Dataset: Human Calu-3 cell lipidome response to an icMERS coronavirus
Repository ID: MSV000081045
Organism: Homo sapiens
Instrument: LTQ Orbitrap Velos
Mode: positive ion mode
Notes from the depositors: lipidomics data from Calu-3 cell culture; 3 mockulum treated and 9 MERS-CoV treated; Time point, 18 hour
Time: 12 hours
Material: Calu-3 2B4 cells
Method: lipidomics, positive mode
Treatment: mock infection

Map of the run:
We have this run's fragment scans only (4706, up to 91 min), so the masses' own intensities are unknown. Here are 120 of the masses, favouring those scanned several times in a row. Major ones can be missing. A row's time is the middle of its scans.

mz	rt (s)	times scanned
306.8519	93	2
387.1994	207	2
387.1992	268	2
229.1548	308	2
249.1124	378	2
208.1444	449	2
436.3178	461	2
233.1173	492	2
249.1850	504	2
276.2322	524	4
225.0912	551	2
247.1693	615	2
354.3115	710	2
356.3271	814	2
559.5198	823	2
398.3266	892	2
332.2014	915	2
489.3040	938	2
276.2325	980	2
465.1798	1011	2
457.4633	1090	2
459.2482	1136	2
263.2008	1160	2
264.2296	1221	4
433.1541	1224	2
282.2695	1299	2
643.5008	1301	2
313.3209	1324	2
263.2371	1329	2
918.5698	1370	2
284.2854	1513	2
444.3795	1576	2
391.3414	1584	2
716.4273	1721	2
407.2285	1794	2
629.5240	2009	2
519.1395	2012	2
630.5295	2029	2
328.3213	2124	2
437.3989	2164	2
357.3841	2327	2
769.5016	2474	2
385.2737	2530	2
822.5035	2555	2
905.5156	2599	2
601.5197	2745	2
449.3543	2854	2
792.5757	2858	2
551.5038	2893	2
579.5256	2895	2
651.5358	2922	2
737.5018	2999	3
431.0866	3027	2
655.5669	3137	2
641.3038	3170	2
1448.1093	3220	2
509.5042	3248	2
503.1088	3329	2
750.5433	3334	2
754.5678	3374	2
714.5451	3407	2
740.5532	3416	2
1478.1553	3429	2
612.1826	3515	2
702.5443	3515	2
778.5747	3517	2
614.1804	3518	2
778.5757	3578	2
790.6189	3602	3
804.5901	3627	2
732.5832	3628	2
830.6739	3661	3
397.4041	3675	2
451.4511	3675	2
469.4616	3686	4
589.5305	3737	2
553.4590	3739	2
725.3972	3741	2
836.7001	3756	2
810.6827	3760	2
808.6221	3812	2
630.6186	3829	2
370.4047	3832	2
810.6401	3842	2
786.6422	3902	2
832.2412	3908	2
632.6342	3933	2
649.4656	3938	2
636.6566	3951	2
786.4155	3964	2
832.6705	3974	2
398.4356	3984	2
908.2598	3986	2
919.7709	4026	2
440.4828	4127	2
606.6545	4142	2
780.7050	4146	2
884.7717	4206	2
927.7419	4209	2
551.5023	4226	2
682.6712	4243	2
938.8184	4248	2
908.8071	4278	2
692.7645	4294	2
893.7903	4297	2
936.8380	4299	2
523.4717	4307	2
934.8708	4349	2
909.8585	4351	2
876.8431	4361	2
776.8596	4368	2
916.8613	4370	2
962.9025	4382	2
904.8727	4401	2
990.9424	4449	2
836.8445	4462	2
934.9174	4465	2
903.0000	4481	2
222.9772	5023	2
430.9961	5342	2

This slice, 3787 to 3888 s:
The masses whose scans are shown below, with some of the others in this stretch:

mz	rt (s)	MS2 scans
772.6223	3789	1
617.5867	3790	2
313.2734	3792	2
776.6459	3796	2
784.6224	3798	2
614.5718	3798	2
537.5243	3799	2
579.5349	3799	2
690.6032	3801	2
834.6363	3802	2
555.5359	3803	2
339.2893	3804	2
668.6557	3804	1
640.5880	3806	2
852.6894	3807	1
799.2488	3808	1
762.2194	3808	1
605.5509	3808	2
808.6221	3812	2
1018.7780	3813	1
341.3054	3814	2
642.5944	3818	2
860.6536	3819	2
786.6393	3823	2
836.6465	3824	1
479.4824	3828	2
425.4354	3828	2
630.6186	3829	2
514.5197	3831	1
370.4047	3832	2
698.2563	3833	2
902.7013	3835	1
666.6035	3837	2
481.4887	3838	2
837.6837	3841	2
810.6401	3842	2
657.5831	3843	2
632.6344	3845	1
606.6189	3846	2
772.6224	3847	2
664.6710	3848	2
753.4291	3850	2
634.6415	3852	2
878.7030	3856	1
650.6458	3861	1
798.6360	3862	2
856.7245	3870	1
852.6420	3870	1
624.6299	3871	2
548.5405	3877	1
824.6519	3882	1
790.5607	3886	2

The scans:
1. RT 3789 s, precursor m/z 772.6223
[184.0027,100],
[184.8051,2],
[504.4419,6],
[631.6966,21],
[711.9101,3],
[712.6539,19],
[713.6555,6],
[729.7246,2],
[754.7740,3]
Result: Tentative composition C44H87NO7P+. A better scan would help confirm this.

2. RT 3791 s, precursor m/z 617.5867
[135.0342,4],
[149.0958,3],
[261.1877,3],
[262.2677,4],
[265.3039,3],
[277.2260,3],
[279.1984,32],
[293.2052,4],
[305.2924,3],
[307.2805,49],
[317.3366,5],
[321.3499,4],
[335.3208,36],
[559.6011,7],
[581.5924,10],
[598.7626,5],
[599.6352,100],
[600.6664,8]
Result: Tentative composition C41H77O3+. A better scan would help confirm this. Much of the strong signal is not assigned to this ion.

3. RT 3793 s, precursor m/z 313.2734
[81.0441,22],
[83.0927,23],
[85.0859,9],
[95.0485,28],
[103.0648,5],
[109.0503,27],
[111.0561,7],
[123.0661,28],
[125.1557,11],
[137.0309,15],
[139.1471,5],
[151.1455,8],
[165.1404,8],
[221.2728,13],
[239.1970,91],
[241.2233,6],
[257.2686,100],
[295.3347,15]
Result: Tentative composition C19H37O3+. A better scan would help confirm this. Much of the strong signal is not assigned to this ion.

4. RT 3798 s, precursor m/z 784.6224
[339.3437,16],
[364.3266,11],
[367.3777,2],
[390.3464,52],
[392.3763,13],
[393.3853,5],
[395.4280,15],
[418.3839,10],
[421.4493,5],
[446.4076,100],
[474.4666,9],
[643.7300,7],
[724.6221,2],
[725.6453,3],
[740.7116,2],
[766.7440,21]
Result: Ion formula C45H87NO7P+; adduct and structure open. A better scan would help confirm this.

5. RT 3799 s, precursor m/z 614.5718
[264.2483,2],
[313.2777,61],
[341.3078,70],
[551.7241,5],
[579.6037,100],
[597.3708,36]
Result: Tentative composition C37H76NO5+. A better scan would help confirm this.

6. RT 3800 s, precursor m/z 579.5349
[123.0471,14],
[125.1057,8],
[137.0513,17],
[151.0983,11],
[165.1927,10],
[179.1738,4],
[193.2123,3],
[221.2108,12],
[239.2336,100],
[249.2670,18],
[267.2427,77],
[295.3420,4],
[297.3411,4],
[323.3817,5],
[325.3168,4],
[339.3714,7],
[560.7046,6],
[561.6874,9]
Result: Tentative composition C37H71O4+. A better scan would help confirm this.

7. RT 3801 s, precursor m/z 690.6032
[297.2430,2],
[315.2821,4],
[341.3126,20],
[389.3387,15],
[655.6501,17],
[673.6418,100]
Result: Ion formula C43H80NO5+; adduct and structure open. A better scan would help confirm this. Much of the strong signal is not assigned to this ion.

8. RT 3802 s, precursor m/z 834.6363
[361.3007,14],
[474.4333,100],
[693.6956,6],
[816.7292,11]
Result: Ion formula C49H89NO7P+; adduct and structure open. A better scan would help confirm this.

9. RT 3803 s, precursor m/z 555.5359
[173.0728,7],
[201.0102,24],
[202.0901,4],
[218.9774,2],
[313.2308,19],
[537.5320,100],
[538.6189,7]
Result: Tentative composition C35H71O4+. A better scan would help confirm this.

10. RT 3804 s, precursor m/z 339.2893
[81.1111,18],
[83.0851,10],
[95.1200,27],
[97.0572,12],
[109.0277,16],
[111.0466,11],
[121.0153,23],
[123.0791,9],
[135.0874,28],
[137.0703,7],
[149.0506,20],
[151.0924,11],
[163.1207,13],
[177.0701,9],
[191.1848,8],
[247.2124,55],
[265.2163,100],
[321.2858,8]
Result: Tentative composition C21H39O3+. Much of the strong signal is not assigned to this ion.

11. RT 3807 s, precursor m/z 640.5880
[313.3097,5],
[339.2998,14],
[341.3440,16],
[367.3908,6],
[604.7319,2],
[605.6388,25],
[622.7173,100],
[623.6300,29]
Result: Likely inorganic or metal-containing ion. Confidence 0.80.

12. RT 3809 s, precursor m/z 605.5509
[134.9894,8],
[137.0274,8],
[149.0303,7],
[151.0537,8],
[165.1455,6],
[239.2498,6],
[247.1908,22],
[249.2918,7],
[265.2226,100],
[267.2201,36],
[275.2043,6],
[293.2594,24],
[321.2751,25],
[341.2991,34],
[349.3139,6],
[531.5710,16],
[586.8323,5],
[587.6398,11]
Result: Ion formula C39H73O4+; adduct and structure open. A better scan would help confirm this.

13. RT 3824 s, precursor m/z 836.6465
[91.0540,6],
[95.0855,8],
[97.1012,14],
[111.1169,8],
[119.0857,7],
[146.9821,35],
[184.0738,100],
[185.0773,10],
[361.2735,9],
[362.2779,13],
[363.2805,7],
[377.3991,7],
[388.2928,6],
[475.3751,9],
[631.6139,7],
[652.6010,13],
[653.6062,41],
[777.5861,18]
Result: Fragments with one fitting formula: 119.0857 C9H11+, 111.1169 C8H15+, 97.1012 C7H13+, 95.0855 C7H11+, 91.0540 C7H7+.

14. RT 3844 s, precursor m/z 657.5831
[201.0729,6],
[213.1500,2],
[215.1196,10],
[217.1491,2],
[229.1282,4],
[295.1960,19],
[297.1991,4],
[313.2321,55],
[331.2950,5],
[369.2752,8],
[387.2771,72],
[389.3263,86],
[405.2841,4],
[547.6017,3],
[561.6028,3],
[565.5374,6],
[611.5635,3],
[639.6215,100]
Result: Ion formula C43H77O4+; adduct and structure open. A better scan would help confirm this. Much of the strong signal is not assigned to this ion.

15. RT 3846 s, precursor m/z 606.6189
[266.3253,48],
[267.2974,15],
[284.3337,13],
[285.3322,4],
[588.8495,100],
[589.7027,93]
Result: Ion formula C40H80NO2+; adduct and structure open. A better scan would help confirm this. Much of the strong signal is not assigned to this ion.

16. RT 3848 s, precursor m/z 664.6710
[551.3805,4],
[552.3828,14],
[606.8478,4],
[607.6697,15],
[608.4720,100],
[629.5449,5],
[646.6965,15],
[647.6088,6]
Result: Likely inorganic or metal-containing ion. A better scan would help confirm this. Confidence 0.78.

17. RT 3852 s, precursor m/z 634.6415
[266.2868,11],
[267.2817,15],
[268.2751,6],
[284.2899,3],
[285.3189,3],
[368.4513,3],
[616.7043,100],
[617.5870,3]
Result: Tentative composition C42H82NO2+. What was isolated is the M+2 isotope of that ion.

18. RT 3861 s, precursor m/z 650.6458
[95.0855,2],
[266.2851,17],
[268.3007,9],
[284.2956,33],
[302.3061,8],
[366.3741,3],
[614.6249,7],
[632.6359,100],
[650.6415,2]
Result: A weak lead: Cer 42:1;O2, C42H83NO3, [M+H]+. Confidence 0.67.

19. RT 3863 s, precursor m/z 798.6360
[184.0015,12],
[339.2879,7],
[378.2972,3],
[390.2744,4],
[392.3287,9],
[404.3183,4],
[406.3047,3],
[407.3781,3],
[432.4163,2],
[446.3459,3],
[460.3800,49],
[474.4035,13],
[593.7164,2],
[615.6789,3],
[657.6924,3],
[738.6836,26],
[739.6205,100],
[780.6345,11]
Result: Tentative composition C46H89NO7P+. A better scan would help confirm this.

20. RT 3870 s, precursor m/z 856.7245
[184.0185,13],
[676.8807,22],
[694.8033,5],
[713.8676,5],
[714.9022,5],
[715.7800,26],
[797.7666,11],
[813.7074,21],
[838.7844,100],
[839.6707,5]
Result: Tentative composition C50H98NO9+. A better scan would help confirm this. Much of the strong signal is not assigned to this ion.

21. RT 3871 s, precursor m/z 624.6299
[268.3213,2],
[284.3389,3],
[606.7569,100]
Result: Tentative composition C40H82NO3+. Much of the strong signal is not assigned to this ion.

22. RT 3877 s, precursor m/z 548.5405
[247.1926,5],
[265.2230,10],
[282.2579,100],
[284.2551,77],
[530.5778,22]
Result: Ion formula C36H70NO2+; adduct and structure open. A better scan would help confirm this.

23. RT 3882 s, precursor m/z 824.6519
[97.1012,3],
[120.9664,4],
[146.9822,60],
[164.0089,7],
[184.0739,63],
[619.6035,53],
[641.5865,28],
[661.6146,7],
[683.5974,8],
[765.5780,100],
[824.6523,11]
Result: Tentative composition C46H92NNaO7P+. Confidence 0.64.

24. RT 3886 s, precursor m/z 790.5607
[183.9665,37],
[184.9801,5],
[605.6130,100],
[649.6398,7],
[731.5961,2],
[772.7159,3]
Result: Likely formula C42H80NO10P ([M+H]+, ion C42H81NO10P+). Confidence 0.87. Likely class: Glycerophospholipids. A better scan would help confirm this.

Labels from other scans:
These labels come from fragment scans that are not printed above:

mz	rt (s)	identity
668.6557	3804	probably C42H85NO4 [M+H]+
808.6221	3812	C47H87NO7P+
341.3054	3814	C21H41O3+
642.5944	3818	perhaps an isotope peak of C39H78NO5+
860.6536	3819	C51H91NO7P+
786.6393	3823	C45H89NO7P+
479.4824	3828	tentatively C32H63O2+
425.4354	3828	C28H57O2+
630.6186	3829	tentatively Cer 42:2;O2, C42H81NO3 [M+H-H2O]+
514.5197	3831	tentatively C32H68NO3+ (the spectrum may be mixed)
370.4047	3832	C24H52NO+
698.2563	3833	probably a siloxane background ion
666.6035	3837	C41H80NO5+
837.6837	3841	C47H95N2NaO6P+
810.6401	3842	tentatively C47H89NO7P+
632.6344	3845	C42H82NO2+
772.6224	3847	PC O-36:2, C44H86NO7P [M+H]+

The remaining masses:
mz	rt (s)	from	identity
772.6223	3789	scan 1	tentatively C44H87NO7P+
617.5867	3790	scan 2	tentatively C41H77O3+ (the spectrum may be mixed)
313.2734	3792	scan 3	tentatively C19H37O3+ (the spectrum may be mixed)
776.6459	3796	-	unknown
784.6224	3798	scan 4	probably C45H87NO7P+
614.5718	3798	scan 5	tentatively C37H76NO5+
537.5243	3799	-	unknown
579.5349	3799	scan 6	tentatively C37H71O4+
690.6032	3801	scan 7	probably C43H80NO5+ (the spectrum may be mixed)
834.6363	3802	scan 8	probably C49H89NO7P+
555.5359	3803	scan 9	tentatively C35H71O4+
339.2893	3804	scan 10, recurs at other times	tentatively C21H39O3+ (the spectrum may be mixed) (perhaps background, or a peak's tail)
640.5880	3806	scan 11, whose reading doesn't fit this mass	unknown
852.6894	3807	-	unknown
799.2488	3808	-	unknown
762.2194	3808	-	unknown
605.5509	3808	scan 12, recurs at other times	probably C39H73O4+ (perhaps background, or a peak's tail)
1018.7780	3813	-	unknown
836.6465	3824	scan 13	unknown
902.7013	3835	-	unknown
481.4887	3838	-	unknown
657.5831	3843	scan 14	probably C43H77O4+ (the spectrum may be mixed)
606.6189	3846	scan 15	probably C40H80NO2+ (the spectrum may be mixed)
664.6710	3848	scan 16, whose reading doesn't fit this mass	unknown
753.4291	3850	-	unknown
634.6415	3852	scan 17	perhaps an isotope peak of C42H82NO2+
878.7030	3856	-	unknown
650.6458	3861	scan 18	tentatively Cer 42:1;O2, C42H83NO3 [M+H]+
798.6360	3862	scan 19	tentatively C46H89NO7P+
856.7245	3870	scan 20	tentatively C50H98NO9+ (the spectrum may be mixed)
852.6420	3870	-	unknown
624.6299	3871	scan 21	tentatively C40H82NO3+ (the spectrum may be mixed)
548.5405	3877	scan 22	probably C36H70NO2+
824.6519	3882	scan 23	tentatively C46H92NNaO7P+
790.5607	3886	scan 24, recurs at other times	probably C42H80NO10P [M+H]+ (perhaps background, or a peak's tail)